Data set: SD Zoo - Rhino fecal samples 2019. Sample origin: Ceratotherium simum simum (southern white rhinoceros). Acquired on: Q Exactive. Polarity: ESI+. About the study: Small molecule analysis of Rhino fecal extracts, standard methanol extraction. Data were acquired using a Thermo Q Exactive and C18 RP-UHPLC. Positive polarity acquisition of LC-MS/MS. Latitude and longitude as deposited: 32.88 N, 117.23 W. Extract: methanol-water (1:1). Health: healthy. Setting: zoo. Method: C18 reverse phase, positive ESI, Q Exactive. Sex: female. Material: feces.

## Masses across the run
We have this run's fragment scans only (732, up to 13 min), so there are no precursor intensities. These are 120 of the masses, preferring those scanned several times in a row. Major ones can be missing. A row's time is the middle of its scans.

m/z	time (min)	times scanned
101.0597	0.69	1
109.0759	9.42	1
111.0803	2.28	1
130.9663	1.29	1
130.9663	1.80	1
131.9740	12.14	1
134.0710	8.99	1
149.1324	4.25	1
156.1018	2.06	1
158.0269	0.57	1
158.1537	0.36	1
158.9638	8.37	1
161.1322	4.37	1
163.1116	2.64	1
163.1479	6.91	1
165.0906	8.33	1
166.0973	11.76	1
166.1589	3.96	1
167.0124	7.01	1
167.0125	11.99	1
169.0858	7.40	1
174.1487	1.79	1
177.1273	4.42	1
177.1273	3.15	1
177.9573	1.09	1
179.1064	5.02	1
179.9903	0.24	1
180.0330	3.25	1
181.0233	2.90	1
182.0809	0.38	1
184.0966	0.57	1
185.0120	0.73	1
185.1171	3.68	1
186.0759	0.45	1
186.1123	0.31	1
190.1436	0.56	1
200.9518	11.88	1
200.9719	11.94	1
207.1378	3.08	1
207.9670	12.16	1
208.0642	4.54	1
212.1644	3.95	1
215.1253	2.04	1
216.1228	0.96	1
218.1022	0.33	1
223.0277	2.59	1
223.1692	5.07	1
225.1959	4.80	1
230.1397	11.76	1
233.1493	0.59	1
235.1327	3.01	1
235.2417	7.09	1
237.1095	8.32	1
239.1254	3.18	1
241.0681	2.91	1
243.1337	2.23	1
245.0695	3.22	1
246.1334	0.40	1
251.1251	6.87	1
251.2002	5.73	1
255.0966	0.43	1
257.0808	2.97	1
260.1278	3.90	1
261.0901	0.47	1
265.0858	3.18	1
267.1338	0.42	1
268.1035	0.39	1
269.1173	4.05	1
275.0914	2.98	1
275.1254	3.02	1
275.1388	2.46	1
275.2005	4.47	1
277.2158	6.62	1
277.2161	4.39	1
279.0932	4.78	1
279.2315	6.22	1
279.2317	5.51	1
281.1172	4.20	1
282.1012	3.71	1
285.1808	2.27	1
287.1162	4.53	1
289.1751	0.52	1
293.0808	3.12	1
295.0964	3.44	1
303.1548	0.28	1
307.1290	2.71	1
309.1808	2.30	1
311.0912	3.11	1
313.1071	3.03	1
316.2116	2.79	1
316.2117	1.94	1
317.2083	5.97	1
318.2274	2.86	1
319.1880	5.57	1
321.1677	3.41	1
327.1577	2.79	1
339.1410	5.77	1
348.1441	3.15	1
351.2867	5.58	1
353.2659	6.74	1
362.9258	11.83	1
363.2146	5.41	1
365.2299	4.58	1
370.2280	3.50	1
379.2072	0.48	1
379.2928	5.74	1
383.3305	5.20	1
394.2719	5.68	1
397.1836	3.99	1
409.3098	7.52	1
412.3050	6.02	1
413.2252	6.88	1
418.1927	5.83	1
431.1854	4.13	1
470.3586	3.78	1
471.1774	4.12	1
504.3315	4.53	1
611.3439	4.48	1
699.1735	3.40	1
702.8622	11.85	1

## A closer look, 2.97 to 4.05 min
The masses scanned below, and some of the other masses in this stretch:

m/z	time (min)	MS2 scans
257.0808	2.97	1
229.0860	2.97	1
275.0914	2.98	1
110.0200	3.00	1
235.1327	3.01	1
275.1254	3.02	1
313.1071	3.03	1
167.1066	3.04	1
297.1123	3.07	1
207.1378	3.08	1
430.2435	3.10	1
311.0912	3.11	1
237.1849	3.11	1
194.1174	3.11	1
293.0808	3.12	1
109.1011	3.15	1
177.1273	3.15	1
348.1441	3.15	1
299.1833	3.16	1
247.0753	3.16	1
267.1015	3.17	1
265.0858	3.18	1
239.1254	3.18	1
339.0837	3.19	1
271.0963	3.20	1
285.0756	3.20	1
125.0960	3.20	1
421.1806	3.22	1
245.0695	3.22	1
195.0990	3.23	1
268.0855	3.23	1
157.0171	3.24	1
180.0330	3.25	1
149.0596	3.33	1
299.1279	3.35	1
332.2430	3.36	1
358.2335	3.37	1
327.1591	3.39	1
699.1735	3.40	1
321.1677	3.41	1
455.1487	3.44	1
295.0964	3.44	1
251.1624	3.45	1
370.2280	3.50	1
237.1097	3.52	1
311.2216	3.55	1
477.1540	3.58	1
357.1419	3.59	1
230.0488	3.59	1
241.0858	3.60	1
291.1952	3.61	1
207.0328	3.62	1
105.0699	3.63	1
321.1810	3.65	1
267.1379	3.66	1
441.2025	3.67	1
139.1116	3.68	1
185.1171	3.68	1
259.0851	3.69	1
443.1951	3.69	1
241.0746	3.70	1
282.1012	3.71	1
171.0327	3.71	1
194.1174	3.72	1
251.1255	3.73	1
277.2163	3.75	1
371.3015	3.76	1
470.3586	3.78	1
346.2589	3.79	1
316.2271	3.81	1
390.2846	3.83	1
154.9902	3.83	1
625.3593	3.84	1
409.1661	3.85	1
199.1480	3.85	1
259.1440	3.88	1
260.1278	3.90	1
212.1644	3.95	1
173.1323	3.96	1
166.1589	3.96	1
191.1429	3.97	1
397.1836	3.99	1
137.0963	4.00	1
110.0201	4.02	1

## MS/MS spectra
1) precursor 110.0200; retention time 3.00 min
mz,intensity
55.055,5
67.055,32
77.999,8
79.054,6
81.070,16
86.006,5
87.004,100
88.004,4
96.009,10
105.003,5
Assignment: Unassigned.

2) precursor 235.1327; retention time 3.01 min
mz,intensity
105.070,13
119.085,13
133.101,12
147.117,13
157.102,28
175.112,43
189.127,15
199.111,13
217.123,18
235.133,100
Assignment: Composition C14H19O3+; not identified further. (p = 1.00).
Peak formulas, by exact mass:
105.070 C8H9+
119.085 C9H11+
133.101 C10H13+
147.117 C11H15+ (C3H4O3 lost)
157.102 C12H13+ (C2H6O3 lost)
175.112 C12H15O+ (C2H4O2 lost)
189.127 C13H17O+ (CH2O2 lost)
199.111 C14H15O+ (2 H2O lost)
217.123 C14H17O2+ (H2O lost)
235.133 C14H19O3+ precursor

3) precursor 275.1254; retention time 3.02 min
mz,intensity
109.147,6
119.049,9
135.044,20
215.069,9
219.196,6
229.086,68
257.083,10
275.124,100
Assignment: Ion formula probably C14H20NaO4+. Another ion of the same compound would help confirm this.

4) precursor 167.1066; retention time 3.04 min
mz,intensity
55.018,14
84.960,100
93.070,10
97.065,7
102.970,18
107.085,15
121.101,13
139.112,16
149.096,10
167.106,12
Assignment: Composition C10H15O2+; not identified further. Much of the strong signal is not assigned to this ion.

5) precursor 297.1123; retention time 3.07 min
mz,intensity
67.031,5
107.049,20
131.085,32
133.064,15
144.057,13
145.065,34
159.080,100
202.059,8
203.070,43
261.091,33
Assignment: C18H17O4+; most likely C18H16O4 as [M+H]+. No structure assigned. (p = 0.86).
Peak formulas, by exact mass:
107.049 C7H7O+
131.085 C10H11+
133.064 C9H9O+
144.057 C10H8O+•
145.065 C10H9O+
159.080 C11H11O+
203.070 C12H11O3+ (C6H6O lost)
261.091 C18H13O2+ (2 H2O lost)
Candidates for C18H16O4 [M+H]+, with the chance of each:
O=C1OCC(Cc2ccc(O)cc2)=C1Cc1ccc(O)cc1 (in silico) (0.11)
none of these (0.89)

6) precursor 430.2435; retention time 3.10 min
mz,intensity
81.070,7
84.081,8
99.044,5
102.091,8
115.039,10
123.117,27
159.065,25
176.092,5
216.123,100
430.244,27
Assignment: [M+H]+ of C21H35NO8, probably COC(=O)CCC(=O)OCCN1C(C)(C)CC(OC(=O)CCC(=O)OC)CC1(C)C. (p = 0.78).
Peak formulas, by exact mass:
81.070 C6H9+
84.081 C5H10N+ tetrahydropyridinium (piperidine type)
99.044 C5H7O2+
102.091 C5H12NO+
115.039 C5H7O3+
123.117 C9H15+
159.065 C7H11O4+
176.092 C7H14NO4+
216.123 C10H18NO4+
430.244 C21H36NO8+ precursor
Candidates for C21H35NO8 [M+H]+, with the chance of each:
COC(=O)CCC(=O)OCCN1C(C)(C)CC(OC(=O)CCC(=O)OC)CC1(C)C (0.78)
none of these (0.22)

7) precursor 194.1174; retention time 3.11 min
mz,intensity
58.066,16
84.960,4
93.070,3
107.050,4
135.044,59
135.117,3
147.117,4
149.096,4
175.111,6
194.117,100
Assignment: Tentatively (4-carboxyphenyl)methyl-trimethylazanium, C[N+](C)(C)Cc1ccc(C(=O)O)cc1 (C11H16NO2, [M]+). (p = 0.51).
Peak formulas, by exact mass:
58.066 C3H8N+
93.070 C7H9+
107.050 C7H7O+ (C4H9NO lost)
135.044 C8H7O2+ (C3H9N lost)
135.117 C10H15+ (CHNO2 lost)
149.096 C10H13O+ (CH3NO lost)
194.117 C11H16NO2+ precursor
Candidates for C11H16NO2 [M]+, with the chance of each:
(4-carboxyphenyl)methyl-trimethylazanium, C[N+](C)(C)Cc1ccc(C(=O)O)cc1 (0.51)
(3-carboxyphenyl)methyl-trimethylazanium, C[N+](C)(C)Cc1cccc(C(=O)O)c1 (0.06)
none of these (0.43)

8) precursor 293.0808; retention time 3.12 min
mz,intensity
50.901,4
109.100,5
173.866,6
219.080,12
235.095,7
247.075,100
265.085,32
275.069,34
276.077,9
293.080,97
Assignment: C18H13O4+; most likely C18H12O4 as [M+H]+. No structure assigned. (p = 0.88).
Peak formulas, by exact mass:
219.080 C16H11O+ (C2H2O3 lost)
247.075 C17H11O2+ (CH2O2 lost)
265.085 C17H13O3+ (CO lost)
293.080 C18H13O4+ precursor
Candidates for C18H12O4 [M+H]+, with the chance of each:
Polyporic acid, O=C1C(O)=C(c2ccccc2)C(=O)C(O)=C1c1ccccc1 (0.46)
Tanshinol A, Cc1coc2c1C(=O)C(=O)c1c-2ccc2c(CO)cccc12 (0.16)
2,3-dihydroxy-2,3-dihydrochrysene-1,4-dione, O=C1c2ccc3c(ccc4ccccc43)c2C(=O)C(O)C1O (0.05)
none of these (0.33)

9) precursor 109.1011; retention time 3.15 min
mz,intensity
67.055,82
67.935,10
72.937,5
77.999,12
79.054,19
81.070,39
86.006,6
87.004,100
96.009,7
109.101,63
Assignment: Composition C8H13+; not identified further. (p = 1.00).
Peak formulas, by exact mass:
67.055 C5H7+ (C3H6 lost)
79.054 C6H7+ (C2H6 lost)
81.070 C6H9+ (C2H4 lost)
109.101 C8H13+ precursor

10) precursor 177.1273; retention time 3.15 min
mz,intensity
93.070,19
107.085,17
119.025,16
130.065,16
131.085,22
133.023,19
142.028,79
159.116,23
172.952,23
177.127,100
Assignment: Composition C12H17O+; not identified further.

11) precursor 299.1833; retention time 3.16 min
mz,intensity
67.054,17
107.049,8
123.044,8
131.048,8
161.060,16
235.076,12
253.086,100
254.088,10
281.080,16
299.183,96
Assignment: By mass alone: 123.044 C7H7O2+, 107.049 C7H7O+, 67.054 C5H7+.

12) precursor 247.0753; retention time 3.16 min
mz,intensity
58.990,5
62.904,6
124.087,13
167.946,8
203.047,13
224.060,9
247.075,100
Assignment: Composition C17H11O2+; not identified further. Another ion of the same compound would help confirm this.

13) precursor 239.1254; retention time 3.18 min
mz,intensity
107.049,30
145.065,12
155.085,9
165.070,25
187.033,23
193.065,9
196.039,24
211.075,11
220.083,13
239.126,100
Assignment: Ion formula probably C11H20NaO4+. A better scan would help confirm this.

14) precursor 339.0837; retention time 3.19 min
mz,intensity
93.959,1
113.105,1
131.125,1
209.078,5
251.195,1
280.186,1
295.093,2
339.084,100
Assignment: Ion formula probably C17H16NaO6+. A better scan would help confirm this.

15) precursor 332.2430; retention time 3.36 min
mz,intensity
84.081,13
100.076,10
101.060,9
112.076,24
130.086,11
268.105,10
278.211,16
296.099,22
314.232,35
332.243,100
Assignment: C17H34NO5+; most likely C17H33NO5 as [M+H]+. No structure assigned. (p = 0.96).
Peak formulas, by exact mass:
84.081 C5H10N+
100.076 C5H10NO+
101.060 C5H9O2+
112.076 C6H10NO+
130.086 C6H12NO2+
278.211 C17H28NO2+ (3 H2O lost)
314.232 C17H32NO4+ (H2O lost)
332.243 C17H34NO5+ precursor
Candidates for C17H33NO5 [M+H]+, with the chance of each:
O=C(O)CCCCCCCCCC(O)CNCCCCC(=O)O (in silico) (0.11)
none of these (0.89)

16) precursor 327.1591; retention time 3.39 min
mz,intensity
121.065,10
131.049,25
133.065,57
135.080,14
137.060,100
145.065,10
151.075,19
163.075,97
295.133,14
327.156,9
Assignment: Composition C20H23O4+; not identified further. (p = 1.00).
Peak formulas, by exact mass:
121.065 C8H9O+
131.049 C9H7O+
133.065 C9H9O+
135.080 C9H11O+
137.060 C8H9O2+
145.065 C10H9O+
151.075 C9H11O2+
163.075 C10H11O2+
295.133 C19H19O3+ (CH4O lost)
327.156 C20H23O4+ precursor

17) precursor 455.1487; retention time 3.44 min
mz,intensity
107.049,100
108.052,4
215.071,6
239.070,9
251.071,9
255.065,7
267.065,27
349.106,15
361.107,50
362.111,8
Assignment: C28H23O6+; most likely C28H22O6 as [M+H]+. No structure assigned. (p = 0.99).
Peak formulas, by exact mass:
107.049 C7H7O+
215.071 C13H11O3+
239.070 C15H11O3+
251.071 C16H11O3+
255.065 C15H11O4+
267.065 C16H11O4+
349.106 C21H17O5+
361.107 C22H17O5+ (C6H6O lost)
Candidates for C28H22O6 [M+H]+, with the chance of each:
Ampelopsin F, Oc1ccc(C2c3c(O)cc(O)cc3C3c4c(O)cc(O)cc4C2C3c2ccc(O)cc2)cc1 (0.36)
Oc1ccc(CC2=C(c3cc(O)cc(O)c3)C(c3ccc(O)cc3)c3c(O)cc(O)cc32)cc1 (0.19)
Pallidol, Oc1ccc(C2c3c(O)cc(O)cc3C3C(c4ccc(O)cc4)c4c(O)cc(O)cc4C23)cc1 (0.17)
Ampelopsin D, Oc1ccc(C=C2c3cc(O)cc(O)c3C(c3cc(O)cc(O)c3)C2c2ccc(O)cc2)cc1 (0.05)
Oc1ccc(C2c3cc(O)cc(O)c3C3C(c4ccc(O)cc4)c4cc(O)cc(O)c4C23)cc1 (0.03)
none of these (0.20)

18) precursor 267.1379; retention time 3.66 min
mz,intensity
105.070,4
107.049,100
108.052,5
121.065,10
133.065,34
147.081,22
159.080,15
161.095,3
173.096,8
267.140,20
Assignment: Composition C18H19O2+; not identified further. (p = 1.00).
Peak formulas, by exact mass:
107.049 C7H7O+
121.065 C8H9O+
133.065 C9H9O+
147.081 C10H11O+
159.080 C11H11O+
173.096 C12H13O+ (C6H6O lost)
267.140 C18H19O2+ precursor

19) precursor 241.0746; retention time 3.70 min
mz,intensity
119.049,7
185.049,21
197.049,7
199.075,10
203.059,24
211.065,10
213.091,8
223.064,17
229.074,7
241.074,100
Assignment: Precursor loses H2O to 223.064, CH2O to 211.065.

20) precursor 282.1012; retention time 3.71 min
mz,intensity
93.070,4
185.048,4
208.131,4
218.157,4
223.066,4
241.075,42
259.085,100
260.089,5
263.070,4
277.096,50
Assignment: Reads as metal adduct ion. (p = 0.75)

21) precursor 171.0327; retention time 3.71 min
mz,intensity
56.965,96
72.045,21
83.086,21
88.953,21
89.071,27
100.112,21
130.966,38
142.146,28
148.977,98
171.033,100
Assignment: Not annotated.

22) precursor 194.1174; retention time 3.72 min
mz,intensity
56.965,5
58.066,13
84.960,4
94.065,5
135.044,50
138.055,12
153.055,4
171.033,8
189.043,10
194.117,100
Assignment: C11H16NO2+; most likely C11H15NO2 as [M+H]+. No structure assigned. (p = 0.78).
Peak formulas, by exact mass:
58.066 C3H8N+
94.065 C6H8N+
135.044 C8H7O2+ (C3H9N lost)
138.055 C7H8NO2+ (C4H8 lost)
194.117 C11H16NO2+ precursor

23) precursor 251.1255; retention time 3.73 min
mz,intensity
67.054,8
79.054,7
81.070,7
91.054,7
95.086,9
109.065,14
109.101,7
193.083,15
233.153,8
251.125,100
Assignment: C12H20NaO4+; most likely C12H20O4 as [M+Na]+. No structure assigned. A better scan would help confirm this. (p = 0.71).
Peak formulas, by exact mass:
67.054 C5H7+
79.054 C6H7+
81.070 C6H9+
91.054 C7H7+
95.086 C7H11+
109.065 C7H9O+
109.101 C8H13+
193.083 C9H14NaO3+ (C3H6O lost)
251.125 C12H20NaO4+ precursor

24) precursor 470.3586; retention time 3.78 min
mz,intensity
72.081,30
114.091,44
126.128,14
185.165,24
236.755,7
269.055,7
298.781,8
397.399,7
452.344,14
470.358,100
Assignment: Tentative formulas, best first: C25H48N3O5+, score 0.81. Top candidate: [M+H]+ of C25H47N3O5. Assuming C25H48N3O5+: peaks explained: 185.165 C10H21N2O+, 126.128 C8H16N+, 114.091 C6H12NO+, 72.081 C4H10N+.

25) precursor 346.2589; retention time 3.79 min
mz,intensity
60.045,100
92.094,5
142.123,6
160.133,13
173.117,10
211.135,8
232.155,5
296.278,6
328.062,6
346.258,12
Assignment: Ion formula probably C18H36NO5+. A better scan would help confirm this. (p = 0.75).
Peak formulas, by exact mass:
60.045 C2H6NO+
142.123 C8H16NO+
160.133 C8H18NO2+
173.117 C9H17O3+
232.155 C11H22NO4+
346.258 C18H36NO5+ precursor

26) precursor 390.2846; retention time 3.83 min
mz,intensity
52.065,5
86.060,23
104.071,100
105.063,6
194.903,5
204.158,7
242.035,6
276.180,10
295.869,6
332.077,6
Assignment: Ion formula probably C20H40NO6+. A better scan would help confirm this. (p = 0.71).
Peak formulas, by exact mass:
86.060 C4H8NO+
104.071 C4H10NO2+
276.180 C13H26NO5+
Candidates for C20H39NO6 [M+H]+, with the chance of each:
sphingofungin B, CCCCCCC(O)CCCCCCC=CC(O)C(O)C(O)C(N)C(=O)O (0.11)
none of these (0.89)

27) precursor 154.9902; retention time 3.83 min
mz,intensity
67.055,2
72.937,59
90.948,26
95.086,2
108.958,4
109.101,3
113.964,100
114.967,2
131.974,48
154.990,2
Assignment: Reads as inorganic or metal-containing ion. (p = 0.80)

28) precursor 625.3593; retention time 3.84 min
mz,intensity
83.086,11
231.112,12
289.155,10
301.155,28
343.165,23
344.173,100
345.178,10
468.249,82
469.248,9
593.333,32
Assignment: C34H49N4O7+; most likely C34H48N4O7 as [M+H]+. No structure assigned. (p = 0.97). Likely class: Tetrapyrroles and derivatives.
Peak formulas, by exact mass:
83.086 C6H11+
231.112 C13H15N2O2+
289.155 C16H21N2O3+
301.155 C17H21N2O3+
343.165 C19H23N2O4+
344.173 C19H24N2O4+•
468.249 C26H34N3O5+
593.333 C33H45N4O6+ (CH4O lost)

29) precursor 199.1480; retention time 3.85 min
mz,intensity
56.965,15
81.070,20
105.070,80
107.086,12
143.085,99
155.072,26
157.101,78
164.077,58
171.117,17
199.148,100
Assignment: Composition C15H19+; not identified further. (p = 0.99).
Peak formulas, by exact mass:
81.070 C6H9+
105.070 C8H9+ (C7H10 lost)
107.086 C8H11+ (C7H8 lost)
143.085 C11H11+ (C4H8 lost)
157.101 C12H13+ (C3H6 lost)
171.117 C13H15+ (C2H4 lost)
199.148 C15H19+ precursor

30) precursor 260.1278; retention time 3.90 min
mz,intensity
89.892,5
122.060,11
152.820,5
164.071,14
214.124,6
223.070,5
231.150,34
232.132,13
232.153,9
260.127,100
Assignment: Ion formula probably C15H18NO3+.

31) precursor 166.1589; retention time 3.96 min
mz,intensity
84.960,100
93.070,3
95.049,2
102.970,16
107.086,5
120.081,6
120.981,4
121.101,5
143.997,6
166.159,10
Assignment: Composition C11H20N+; not identified further. Possibly formed in the source. Much of the strong signal is not assigned to this ion.

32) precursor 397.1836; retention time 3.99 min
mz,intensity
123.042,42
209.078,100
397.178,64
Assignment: Ion formula probably C18H30NaO8+. A better scan would help confirm this. (p = 0.85).
Peak formulas, by exact mass:
123.042 C5H8NaO2+
209.078 C9H14NaO4+
Candidates for C18H30O8 [M+Na]+, with the chance of each:
tetraethyl hexane-1,1,6,6-tetracarboxylate, CCOC(=O)C(CCCCC(C(=O)OCC)C(=O)OCC)C(=O)OCC (0.16)
none of these (0.84)

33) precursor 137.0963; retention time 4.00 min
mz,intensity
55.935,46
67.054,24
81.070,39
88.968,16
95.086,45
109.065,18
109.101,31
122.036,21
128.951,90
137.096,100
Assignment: Composition C9H13O+; not identified further. (p = 1.00).
Peak formulas, by exact mass:
67.054 C5H7+ (C4H6O lost)
81.070 C6H9+ (C3H4O lost)
95.086 C7H11+ (C2H2O lost)
109.065 C7H9O+ (C2H4 lost)
109.101 C8H13+ (CO lost)
137.096 C9H13O+ precursor

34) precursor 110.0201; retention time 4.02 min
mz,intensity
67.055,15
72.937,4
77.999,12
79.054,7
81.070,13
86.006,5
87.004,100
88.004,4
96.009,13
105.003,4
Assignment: Unassigned.

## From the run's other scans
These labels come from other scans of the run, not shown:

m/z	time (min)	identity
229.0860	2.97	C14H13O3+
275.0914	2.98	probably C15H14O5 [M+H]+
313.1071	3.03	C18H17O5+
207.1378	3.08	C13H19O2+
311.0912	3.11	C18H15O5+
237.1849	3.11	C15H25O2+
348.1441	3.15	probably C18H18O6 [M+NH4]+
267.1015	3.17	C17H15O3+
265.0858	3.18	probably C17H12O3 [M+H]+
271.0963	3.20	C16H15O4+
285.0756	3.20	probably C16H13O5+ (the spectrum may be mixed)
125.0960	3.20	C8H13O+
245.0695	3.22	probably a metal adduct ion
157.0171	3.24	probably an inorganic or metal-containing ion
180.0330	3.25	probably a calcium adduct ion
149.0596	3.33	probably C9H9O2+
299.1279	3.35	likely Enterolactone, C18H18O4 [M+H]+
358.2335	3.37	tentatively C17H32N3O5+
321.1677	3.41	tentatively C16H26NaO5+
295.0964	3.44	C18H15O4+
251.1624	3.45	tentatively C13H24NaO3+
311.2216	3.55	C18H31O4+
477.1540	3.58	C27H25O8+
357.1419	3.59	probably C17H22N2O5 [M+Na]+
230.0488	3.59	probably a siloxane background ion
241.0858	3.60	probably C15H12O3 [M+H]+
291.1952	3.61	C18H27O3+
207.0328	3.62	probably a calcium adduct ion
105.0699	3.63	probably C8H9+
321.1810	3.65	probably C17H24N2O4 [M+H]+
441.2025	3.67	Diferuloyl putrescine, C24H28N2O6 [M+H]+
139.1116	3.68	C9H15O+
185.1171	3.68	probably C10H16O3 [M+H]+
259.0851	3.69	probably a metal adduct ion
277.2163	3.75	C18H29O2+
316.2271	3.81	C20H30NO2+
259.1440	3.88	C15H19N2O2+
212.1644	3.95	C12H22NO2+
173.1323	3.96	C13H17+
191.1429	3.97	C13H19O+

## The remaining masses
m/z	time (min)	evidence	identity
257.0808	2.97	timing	probably [M+H-H2O]+ of the molecule that gives 275.0914 (C15H14O5)
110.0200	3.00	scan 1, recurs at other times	not assigned (perhaps background, or a peak's tail)
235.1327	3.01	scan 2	C14H19O3+
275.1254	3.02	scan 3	tentatively C14H20NaO4+
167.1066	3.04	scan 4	probably C10H15O2+ (the spectrum may be mixed)
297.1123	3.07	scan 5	probably C18H16O4 [M+H]+
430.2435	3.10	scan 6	likely COC(=O)CCC(=O)OCCN1C(C)(C)CC(OC(=O)CCC(=O)OC)CC1(C)C, C21H35NO8 [M+H]+, usually a lab contaminant
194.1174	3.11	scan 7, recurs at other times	tentatively (4-carboxyphenyl)methyl-trimethylazanium, C11H16NO2 [M]+, usually a lab contaminant (perhaps background, or a peak's tail)
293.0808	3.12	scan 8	probably C18H12O4 [M+H]+
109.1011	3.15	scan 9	C8H13+
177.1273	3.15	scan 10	probably C12H17O+
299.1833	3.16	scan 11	not assigned
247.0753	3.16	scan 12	probably C17H11O2+
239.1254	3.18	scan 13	tentatively C11H20NaO4+
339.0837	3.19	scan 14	tentatively C17H16NaO6+
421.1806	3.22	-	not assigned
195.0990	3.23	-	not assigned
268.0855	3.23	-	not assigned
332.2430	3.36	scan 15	probably C17H33NO5 [M+H]+
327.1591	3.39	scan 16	C20H23O4+
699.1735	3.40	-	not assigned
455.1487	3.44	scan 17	probably C28H22O6 [M+H]+
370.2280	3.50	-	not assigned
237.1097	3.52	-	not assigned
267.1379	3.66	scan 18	C18H19O2+
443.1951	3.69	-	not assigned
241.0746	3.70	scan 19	not assigned
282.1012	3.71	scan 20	probably a metal adduct ion
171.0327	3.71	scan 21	not assigned
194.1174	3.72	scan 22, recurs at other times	probably C11H15NO2 [M+H]+ (perhaps background, or a peak's tail)
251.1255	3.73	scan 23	probably C12H20O4 [M+Na]+
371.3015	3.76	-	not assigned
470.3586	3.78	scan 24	not assigned
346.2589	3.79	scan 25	tentatively C18H36NO5+
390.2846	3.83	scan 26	tentatively C20H40NO6+
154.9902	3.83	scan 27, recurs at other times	probably an inorganic or metal-containing ion (perhaps background, or a peak's tail)
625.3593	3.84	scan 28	probably C34H48N4O7 [M+H]+
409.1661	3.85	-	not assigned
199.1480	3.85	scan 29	C15H19+
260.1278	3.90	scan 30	tentatively C15H18NO3+
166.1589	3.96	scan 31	probably C11H20N+ (the spectrum may be mixed)
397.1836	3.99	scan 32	tentatively C18H30NaO8+
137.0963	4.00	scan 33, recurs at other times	C9H13O+ (perhaps background, or a peak's tail)
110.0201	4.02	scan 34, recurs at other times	not assigned (perhaps background, or a peak's tail)

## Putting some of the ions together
- At 2.98 min, 2 masses probably come from one molecule, C15H14O5: 275.0914 [M+H]+ and 257.0808 [M+H-H2O]+.